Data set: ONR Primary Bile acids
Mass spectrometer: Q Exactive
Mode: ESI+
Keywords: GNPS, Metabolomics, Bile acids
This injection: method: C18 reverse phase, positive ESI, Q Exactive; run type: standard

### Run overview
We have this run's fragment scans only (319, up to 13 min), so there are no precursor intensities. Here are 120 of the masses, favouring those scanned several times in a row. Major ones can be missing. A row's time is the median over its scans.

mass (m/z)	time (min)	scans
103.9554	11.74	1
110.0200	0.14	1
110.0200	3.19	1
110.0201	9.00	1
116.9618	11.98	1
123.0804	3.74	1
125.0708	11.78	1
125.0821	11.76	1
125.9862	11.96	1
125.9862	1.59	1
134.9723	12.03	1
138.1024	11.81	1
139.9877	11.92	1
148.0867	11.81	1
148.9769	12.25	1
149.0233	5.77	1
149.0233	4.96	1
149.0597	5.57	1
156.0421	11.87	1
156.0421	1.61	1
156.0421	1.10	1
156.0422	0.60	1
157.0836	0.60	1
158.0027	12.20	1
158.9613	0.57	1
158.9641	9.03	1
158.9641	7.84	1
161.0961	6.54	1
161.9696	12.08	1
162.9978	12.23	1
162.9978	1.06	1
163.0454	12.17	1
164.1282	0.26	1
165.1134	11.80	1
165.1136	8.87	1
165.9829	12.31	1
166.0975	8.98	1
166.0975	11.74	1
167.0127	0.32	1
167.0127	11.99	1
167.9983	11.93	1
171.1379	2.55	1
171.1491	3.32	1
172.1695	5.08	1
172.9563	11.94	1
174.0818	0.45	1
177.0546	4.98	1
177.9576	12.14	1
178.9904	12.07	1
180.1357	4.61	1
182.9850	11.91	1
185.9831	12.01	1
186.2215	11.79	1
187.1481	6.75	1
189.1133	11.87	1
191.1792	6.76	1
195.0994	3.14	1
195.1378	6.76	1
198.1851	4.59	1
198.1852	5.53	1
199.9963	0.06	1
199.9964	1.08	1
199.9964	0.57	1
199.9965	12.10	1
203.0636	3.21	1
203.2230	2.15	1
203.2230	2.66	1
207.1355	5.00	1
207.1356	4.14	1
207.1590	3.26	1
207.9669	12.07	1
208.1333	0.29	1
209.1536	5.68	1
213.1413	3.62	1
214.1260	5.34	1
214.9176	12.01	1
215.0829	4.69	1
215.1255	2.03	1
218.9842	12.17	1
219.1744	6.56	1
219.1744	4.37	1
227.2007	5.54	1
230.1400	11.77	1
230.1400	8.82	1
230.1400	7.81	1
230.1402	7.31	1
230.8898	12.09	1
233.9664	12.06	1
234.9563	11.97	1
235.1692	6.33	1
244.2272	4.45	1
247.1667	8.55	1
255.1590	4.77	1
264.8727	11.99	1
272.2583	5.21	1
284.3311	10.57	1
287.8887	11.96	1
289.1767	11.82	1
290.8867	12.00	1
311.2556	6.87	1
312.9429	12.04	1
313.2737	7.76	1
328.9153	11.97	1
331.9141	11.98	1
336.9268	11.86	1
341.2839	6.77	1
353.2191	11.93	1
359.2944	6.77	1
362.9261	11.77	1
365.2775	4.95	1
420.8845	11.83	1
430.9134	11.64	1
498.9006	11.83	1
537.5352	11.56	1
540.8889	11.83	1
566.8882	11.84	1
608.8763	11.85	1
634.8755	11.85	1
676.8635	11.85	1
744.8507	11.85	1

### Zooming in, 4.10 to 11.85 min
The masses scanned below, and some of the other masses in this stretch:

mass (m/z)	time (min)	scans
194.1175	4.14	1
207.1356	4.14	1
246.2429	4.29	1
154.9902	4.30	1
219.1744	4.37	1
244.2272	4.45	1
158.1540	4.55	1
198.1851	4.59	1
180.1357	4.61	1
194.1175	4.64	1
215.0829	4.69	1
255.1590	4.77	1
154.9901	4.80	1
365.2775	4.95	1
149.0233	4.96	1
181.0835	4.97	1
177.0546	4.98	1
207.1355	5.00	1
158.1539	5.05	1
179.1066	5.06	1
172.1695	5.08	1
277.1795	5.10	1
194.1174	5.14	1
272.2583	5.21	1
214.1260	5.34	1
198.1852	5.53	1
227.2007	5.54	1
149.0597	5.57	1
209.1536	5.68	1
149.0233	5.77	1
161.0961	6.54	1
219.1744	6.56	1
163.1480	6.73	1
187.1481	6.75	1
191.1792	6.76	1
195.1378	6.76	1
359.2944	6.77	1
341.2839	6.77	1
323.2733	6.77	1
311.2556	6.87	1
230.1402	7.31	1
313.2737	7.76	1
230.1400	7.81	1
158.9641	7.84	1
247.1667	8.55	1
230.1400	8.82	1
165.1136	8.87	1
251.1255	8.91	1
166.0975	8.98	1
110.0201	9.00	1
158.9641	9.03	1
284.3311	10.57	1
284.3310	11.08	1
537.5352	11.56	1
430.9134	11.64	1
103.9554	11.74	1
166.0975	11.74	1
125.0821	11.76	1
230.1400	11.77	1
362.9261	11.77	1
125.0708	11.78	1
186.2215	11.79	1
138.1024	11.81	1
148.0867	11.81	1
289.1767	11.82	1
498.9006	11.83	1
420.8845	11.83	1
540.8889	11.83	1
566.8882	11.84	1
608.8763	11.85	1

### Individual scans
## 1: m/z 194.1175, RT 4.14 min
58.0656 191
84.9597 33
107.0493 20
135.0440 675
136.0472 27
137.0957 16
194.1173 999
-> Tentatively (4-carboxyphenyl)methyl-trimethylazanium, C[N+](C)(C)Cc1ccc(C(=O)O)cc1 (C11H16NO2, [M]+). Confidence 0.58.
Candidates for C11H16NO2 [M]+, with the chance of each:
- (4-carboxyphenyl)methyl-trimethylazanium, C[N+](C)(C)Cc1ccc(C(=O)O)cc1: 0.58
- (3-carboxyphenyl)methyl-trimethylazanium, C[N+](C)(C)Cc1cccc(C(=O)O)c1: 0.06
- something else: 0.36
Fragment ions:
- 194.1173 C11H16NO2+ (precursor)
- 135.0440 C8H7O2+ loss of C3H9N
- 58.0656 C3H8N+

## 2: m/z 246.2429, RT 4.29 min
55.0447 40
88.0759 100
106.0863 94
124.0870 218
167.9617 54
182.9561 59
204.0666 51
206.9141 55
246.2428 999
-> Ion formula probably C14H32NO2+.

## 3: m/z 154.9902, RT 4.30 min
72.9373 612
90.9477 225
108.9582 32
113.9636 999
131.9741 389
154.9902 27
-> Likely inorganic or metal-containing ion. Confidence 0.80.

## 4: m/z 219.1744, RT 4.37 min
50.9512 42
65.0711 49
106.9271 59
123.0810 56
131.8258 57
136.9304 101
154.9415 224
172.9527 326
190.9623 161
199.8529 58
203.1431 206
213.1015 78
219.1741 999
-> The ion is C15H23O+. This scan alone may not settle the call.

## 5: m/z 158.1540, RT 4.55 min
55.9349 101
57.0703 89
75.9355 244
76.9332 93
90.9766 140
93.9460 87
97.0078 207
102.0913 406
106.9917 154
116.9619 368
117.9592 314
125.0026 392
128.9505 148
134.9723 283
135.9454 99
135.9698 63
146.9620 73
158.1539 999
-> Ion formula probably C9H20NO+. Some main peaks are unassigned, so the spectrum may be mixed.

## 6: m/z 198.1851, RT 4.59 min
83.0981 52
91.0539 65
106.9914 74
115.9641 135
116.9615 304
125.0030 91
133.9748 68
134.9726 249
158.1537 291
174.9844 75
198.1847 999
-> Ion formula probably C12H24NO+.

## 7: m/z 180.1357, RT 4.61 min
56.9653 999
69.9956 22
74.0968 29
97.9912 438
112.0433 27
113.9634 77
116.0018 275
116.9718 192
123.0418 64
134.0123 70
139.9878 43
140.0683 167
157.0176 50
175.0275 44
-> The ion is C9H19NNaO+. Another ion of the same compound would help confirm this. Some main peaks are unassigned, so the spectrum may be mixed.

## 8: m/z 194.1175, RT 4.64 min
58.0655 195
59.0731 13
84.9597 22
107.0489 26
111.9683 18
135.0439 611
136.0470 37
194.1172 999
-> Tentatively (4-carboxyphenyl)methyl-trimethylazanium, C[N+](C)(C)Cc1ccc(C(=O)O)cc1 (C11H16NO2, [M]+). Confidence 0.57.
Candidates for C11H16NO2 [M]+, with the chance of each:
- (4-carboxyphenyl)methyl-trimethylazanium, C[N+](C)(C)Cc1ccc(C(=O)O)cc1: 0.57
- (3-carboxyphenyl)methyl-trimethylazanium, C[N+](C)(C)Cc1cccc(C(=O)O)c1: 0.06
- something else: 0.37
Fragment ions:
- 194.1172 C11H16NO2+ (precursor)
- 135.0439 C8H7O2+ loss of C3H9N
- 107.0489 C7H7O+ loss of C4H9NO
- 58.0655 C3H8N+

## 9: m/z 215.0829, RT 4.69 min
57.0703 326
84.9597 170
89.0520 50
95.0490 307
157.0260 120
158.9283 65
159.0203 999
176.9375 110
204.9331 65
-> Ion C10H16O3P+, likely [M+H]+ of C10H15O3P; structure open. Confidence 0.82.
Candidates for C10H15O3P [M+H]+, with the chance of each:
- tert-butyl(phenoxy)phosphinic acid, CC(C)(C)P(=O)(O)Oc1ccccc1: 0.16
- (2-tert-butylphenyl) dihydrogen phosphite, CC(C)(C)c1ccccc1OP(O)O: 0.04
- something else: 0.80
Fragment ions:
- 159.0203 C6H8O3P+ loss of C4H8
- 57.0703 C4H9+

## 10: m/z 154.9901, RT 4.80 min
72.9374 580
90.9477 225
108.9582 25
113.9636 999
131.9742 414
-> Likely inorganic or metal-containing ion. Confidence 0.80.

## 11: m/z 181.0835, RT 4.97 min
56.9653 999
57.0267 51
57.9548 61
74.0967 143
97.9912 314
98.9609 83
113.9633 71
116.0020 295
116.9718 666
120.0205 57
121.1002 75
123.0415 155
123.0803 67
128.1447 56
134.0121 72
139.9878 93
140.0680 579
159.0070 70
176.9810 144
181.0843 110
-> Ion formula probably C8H14NaO3+. This spectrum alone may not be enough to confirm it. Some main peaks are unassigned, so the spectrum may be mixed.

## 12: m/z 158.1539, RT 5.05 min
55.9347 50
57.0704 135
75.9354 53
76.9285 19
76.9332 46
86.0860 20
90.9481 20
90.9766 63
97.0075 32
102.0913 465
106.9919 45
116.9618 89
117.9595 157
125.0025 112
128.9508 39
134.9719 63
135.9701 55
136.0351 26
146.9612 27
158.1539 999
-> Ion C9H20NO+, likely [M+H]+ of C9H19NO; structure open.

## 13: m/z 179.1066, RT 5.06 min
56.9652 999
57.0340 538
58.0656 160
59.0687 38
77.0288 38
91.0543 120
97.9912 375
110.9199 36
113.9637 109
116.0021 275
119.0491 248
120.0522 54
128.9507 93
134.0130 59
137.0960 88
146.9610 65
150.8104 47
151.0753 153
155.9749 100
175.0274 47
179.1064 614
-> Ion formula probably C11H15O2+. This scan alone may not settle the call.

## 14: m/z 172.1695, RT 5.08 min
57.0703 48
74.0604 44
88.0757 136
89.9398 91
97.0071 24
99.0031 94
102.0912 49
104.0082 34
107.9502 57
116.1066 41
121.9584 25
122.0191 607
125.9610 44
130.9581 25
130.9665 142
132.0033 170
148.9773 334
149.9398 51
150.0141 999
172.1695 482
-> Ion C10H22NO+, likely [M+H]+ of C10H21NO; structure open. Some main peaks are unassigned, so the spectrum may be mixed.

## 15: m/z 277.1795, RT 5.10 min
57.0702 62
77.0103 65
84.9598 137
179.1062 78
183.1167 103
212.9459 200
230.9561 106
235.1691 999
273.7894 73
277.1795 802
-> The ion is C17H25O3+. Confidence 0.99.
Fragment ions:
- 277.1795 C17H25O3+ (precursor)
- 235.1691 C15H23O2+ loss of C2H2O
- 183.1167 C14H15+
- 179.1062 C11H15O2+ loss of C6H10O
- 57.0702 C4H9+

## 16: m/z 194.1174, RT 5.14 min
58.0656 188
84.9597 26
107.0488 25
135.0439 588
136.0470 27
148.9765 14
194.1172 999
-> Tentatively (4-carboxyphenyl)methyl-trimethylazanium, C[N+](C)(C)Cc1ccc(C(=O)O)cc1 (C11H16NO2, [M]+). Confidence 0.58.
Candidates for C11H16NO2 [M]+, with the chance of each:
- (4-carboxyphenyl)methyl-trimethylazanium, C[N+](C)(C)Cc1ccc(C(=O)O)cc1: 0.58
- (3-carboxyphenyl)methyl-trimethylazanium, C[N+](C)(C)Cc1cccc(C(=O)O)c1: 0.06
- something else: 0.36
Fragment ions:
- 194.1172 C11H16NO2+ (precursor)
- 135.0439 C8H7O2+ loss of C3H9N
- 107.0488 C7H7O+ loss of C4H9NO
- 58.0656 C3H8N+

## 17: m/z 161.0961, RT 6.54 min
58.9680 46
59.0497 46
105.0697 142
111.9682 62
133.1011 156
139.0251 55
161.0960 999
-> The ion is C11H13O+. Confidence 0.97.
Candidates for C11H12O [M+H]+, with the chance of each:
- 3-methylbicyclo[3.3.1]nona-1,3,5(9)-triene-2-carbaldehyde, Cc1cc2cc(c1C=O)CCC2: 0.19
- 2-[3-[(E)-prop-1-enyl]phenyl]oxirane, CC=Cc1cccc(C2CO2)c1: 0.10
- 2-tert-butylbicyclo[2.2.1]hepta-1,3,5-trien-7-one, CC(C)(C)C1=C2C=CC(=C1)C2=O: 0.08
- something else: 0.63
Fragment ions:
- 161.0960 C11H13O+ (precursor)
- 133.1011 C10H13+ loss of CO
- 105.0697 C8H9+ loss of C3H4O
- 59.0497 C3H7O+

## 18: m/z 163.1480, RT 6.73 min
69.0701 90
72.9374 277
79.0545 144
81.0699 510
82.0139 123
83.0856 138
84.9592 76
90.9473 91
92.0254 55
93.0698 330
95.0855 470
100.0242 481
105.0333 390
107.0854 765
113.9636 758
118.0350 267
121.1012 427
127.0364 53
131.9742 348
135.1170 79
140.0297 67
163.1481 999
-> The ion is C12H19+. Confidence 0.99.
Fragment ions:
- 163.1481 C12H19+ (precursor)
- 135.1170 C10H15+ loss of C2H4
- 121.1012 C9H13+ loss of C3H6
- 107.0854 C8H11+ loss of C4H8
- 95.0855 C7H11+ loss of C5H8
- 93.0698 C7H9+ loss of C5H10
- 83.0856 C6H11+ loss of C6H8
- 81.0699 C6H9+ loss of C6H10
- 79.0545 C6H7+ loss of C6H12
- 69.0701 C5H9+ loss of C7H10

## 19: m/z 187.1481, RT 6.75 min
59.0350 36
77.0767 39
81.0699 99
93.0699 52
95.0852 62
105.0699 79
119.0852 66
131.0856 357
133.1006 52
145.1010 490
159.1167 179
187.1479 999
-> The ion is C14H19+. Confidence 1.00.
Fragment ions:
- 187.1479 C14H19+ (precursor)
- 159.1167 C12H15+ loss of C2H4
- 145.1010 C11H13+ loss of C3H6
- 133.1006 C10H13+ loss of C4H6
- 131.0856 C10H11+ loss of C4H8
- 119.0852 C9H11+ loss of C5H8
- 105.0699 C8H9+ loss of C6H10
- 95.0852 C7H11+ loss of C7H8
- 93.0699 C7H9+ loss of C7H10
- 81.0699 C6H9+

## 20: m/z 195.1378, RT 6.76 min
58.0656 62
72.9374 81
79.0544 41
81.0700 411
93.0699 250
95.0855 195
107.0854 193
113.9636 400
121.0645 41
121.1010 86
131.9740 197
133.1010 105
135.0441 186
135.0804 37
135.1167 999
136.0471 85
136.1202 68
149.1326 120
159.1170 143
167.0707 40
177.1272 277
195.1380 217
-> The ion is C12H19O2+. Confidence 1.00. Likely class: Lactones.
Fragment ions:
- 195.1380 C12H19O2+ (precursor)
- 177.1272 C12H17O+ loss of H2O
- 159.1170 C12H15+ loss of 2 H2O
- 149.1326 C11H17+ loss of CH2O2
- 135.1167 C10H15+ loss of C2H4O2
- 133.1010 C10H13+ loss of C2H6O2
- 121.1010 C9H13+ loss of C3H6O2
- 121.0645 C8H9O+ loss of C4H10O
- 107.0854 C8H11+ loss of C4H8O2
- 95.0855 C7H11+
- 93.0699 C7H9+
- 81.0700 C6H9+
- 79.0544 C6H7+

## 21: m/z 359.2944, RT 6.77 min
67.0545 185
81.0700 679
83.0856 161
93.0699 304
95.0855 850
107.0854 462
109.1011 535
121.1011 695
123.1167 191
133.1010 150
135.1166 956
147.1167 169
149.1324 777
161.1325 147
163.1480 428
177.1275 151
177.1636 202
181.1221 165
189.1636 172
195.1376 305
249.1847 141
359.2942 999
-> Neutral formula C24H40O3 ([M+H-H2O]+); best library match Lithocholic acid, SMILES CC(CCC(=O)O)C1CCC2C3CCC4CC(O)CCC4(C)C3CCC12C. Belongs to Lipids and lipid-like molecules / Steroids and steroid derivatives.
Fragment ions:
- 359.2942 C24H39O2+ (precursor)
- 249.1847 C16H25O2+
- 195.1376 C12H19O2+
- 189.1636 C14H21+
- 181.1221 C11H17O2+
- 177.1636 C13H21+
- 177.1275 C12H17O+
- 163.1480 C12H19+
- 161.1325 C12H17+
- 149.1324 C11H17+
- 147.1167 C11H15+
- 135.1166 C10H15+
- 133.1010 C10H13+
- 123.1167 C9H15+
- 121.1011 C9H13+
- 109.1011 C8H13+
- 107.0854 C8H11+
- 95.0855 C7H11+
- 93.0699 C7H9+
- 83.0856 C6H11+
- 81.0700 C6H9+
- 67.0545 C5H7+

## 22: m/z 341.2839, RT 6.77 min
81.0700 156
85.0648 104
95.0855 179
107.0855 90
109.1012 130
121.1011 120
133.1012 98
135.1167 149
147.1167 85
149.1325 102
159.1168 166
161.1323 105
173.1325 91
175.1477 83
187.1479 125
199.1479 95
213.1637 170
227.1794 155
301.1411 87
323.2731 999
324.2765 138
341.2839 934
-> Elutes with scan 21, and together they fit one molecule, C24H40O3, as [M+H-H2O]+ there and [M+H-2H2O]+ here. So this ion is probably C24H37O+.
Fragment ions:
- 341.2839 C24H37O+ (precursor)
- 323.2731 C24H35+ loss of H2O
- 227.1794 C17H23+
- 213.1637 C16H21+
- 199.1479 C15H19+
- 187.1479 C14H19+
- 175.1477 C13H19+
- 173.1325 C13H17+
- 161.1323 C12H17+
- 159.1168 C12H15+
- 149.1325 C11H17+
- 147.1167 C11H15+
- 135.1167 C10H15+
- 133.1012 C10H13+
- 121.1011 C9H13+
- 109.1012 C8H13+
- 107.0855 C8H11+
- 95.0855 C7H11+
- 85.0648 C5H9O+
- 81.0700 C6H9+

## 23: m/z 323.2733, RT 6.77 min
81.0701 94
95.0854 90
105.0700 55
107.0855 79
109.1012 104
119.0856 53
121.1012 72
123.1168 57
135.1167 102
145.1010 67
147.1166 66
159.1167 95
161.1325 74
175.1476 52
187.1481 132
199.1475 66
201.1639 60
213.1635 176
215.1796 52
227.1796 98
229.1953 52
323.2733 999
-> The ion is C24H35+. Confidence 0.94.
Fragment ions:
- 323.2733 C24H35+ (precursor)
- 229.1953 C17H25+ loss of C7H10
- 227.1796 C17H23+ loss of C7H12
- 215.1796 C16H23+
- 213.1635 C16H21+
- 201.1639 C15H21+
- 199.1475 C15H19+
- 187.1481 C14H19+
- 175.1476 C13H19+
- 161.1325 C12H17+
- 159.1167 C12H15+
- 147.1166 C11H15+
- 145.1010 C11H13+
- 135.1167 C10H15+
- 123.1168 C9H15+
- 121.1012 C9H13+
- 119.0856 C9H11+
- 109.1012 C8H13+
- 107.0855 C8H11+
- 105.0700 C8H9+
- 95.0854 C7H11+
- 81.0701 C6H9+

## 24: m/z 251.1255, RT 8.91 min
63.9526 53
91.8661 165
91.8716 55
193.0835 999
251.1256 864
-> The ion is C12H20NaO4+. Confidence 0.93.
Fragment ions:
- 251.1256 C12H20NaO4+ (precursor)
- 193.0835 C9H14NaO3+ loss of C3H6O

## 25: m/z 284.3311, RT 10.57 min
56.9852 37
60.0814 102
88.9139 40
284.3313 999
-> The ion is C19H42N+. Confidence 1.00. Likely class: Organonitrogen compounds.
Fragment ions:
- 284.3313 C19H42N+ (precursor)
- 60.0814 C3H10N+

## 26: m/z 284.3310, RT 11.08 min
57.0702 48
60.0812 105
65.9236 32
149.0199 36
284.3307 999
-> The ion is C19H42N+. Confidence 1.00. Likely class: Organonitrogen compounds.
Fragment ions:
- 284.3307 C19H42N+ (precursor)
- 60.0812 C3H10N+
- 57.0702 C4H9+

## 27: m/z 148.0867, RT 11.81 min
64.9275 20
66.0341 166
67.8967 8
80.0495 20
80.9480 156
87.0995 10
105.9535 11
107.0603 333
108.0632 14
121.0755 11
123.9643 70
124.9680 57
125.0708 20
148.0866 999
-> The ion is C8H10N3+. Confidence 1.00.
Fragment ions:
- 148.0866 C8H10N3+ (precursor)
- 107.0603 C6H7N2+ loss of C2H3N
- 80.0495 C5H6N+ loss of C3H4N2
- 66.0341 C4H4N+ loss of C4H6N2

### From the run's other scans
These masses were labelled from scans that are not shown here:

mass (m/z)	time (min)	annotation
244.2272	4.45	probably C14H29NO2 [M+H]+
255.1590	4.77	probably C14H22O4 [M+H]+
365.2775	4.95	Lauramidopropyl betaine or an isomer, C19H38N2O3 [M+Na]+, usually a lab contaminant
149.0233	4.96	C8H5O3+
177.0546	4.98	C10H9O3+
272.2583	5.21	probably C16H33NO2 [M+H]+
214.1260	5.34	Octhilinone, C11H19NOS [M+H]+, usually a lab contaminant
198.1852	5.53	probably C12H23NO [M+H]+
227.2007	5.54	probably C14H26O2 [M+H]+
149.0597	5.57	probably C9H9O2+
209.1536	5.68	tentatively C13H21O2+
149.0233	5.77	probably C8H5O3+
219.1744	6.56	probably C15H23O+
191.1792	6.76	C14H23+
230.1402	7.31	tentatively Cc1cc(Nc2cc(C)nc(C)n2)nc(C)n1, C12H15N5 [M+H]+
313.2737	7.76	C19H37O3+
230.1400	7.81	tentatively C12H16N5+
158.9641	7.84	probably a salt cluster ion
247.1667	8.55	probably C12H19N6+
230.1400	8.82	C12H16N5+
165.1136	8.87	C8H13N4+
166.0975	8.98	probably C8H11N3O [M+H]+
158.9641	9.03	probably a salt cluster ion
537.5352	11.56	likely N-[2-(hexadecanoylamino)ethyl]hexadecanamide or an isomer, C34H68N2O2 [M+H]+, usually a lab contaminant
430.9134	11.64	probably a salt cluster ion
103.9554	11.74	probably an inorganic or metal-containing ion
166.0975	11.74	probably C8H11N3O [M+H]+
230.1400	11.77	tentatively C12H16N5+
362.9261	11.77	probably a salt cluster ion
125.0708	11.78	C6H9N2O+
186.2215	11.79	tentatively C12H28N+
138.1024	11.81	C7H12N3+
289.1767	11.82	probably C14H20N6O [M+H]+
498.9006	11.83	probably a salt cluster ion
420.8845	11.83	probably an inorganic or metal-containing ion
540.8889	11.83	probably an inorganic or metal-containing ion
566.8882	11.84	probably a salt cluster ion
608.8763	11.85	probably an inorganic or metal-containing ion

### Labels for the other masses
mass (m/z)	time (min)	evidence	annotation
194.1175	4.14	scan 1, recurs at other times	tentatively (4-carboxyphenyl)methyl-trimethylazanium, C11H16NO2 [M]+, usually a lab contaminant (perhaps background, or a peak's tail)
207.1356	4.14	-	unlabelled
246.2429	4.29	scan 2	tentatively C14H32NO2+
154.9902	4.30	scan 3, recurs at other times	probably an inorganic or metal-containing ion (perhaps background, or a peak's tail)
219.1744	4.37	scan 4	probably C15H23O+
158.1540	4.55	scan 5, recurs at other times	tentatively C9H20NO+ (the spectrum may be mixed) (perhaps background, or a peak's tail)
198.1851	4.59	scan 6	tentatively C12H24NO+
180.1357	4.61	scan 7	probably C9H19NNaO+ (the spectrum may be mixed)
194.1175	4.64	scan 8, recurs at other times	tentatively (4-carboxyphenyl)methyl-trimethylazanium, C11H16NO2 [M]+, usually a lab contaminant (perhaps background, or a peak's tail)
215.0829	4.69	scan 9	probably C10H15O3P [M+H]+
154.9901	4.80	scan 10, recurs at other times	probably an inorganic or metal-containing ion (perhaps background, or a peak's tail)
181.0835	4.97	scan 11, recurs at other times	tentatively C8H14NaO3+ (the spectrum may be mixed) (perhaps background, or a peak's tail)
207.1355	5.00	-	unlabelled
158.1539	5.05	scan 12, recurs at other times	probably C9H19NO [M+H]+ (perhaps background, or a peak's tail)
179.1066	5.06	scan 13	tentatively C11H15O2+
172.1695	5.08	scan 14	probably C10H21NO [M+H]+ (the spectrum may be mixed)
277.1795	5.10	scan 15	C17H25O3+
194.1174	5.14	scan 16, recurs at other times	tentatively (4-carboxyphenyl)methyl-trimethylazanium, C11H16NO2 [M]+, usually a lab contaminant (perhaps background, or a peak's tail)
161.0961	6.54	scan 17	C11H13O+
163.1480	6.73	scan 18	C12H19+
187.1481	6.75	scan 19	C14H19+
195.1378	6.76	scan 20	C12H19O2+
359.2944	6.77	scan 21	putatively Lithocholic acid, C24H40O3 [M+H-H2O]+
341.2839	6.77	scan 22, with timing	probably [M+H-2H2O]+ of the molecule that gives 359.2944 (putatively Lithocholic acid)
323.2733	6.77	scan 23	C24H35+
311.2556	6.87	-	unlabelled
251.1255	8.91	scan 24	C12H20NaO4+
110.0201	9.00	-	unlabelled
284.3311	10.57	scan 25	C19H42N+
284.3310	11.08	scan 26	C19H42N+
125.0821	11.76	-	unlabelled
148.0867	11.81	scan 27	C8H10N3+

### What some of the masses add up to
- At 6.77 min, 2 masses probably come from one molecule, putatively Lithocholic acid (C24H40O3): 359.2944 [M+H-H2O]+ and 341.2839 [M+H-2H2O]+.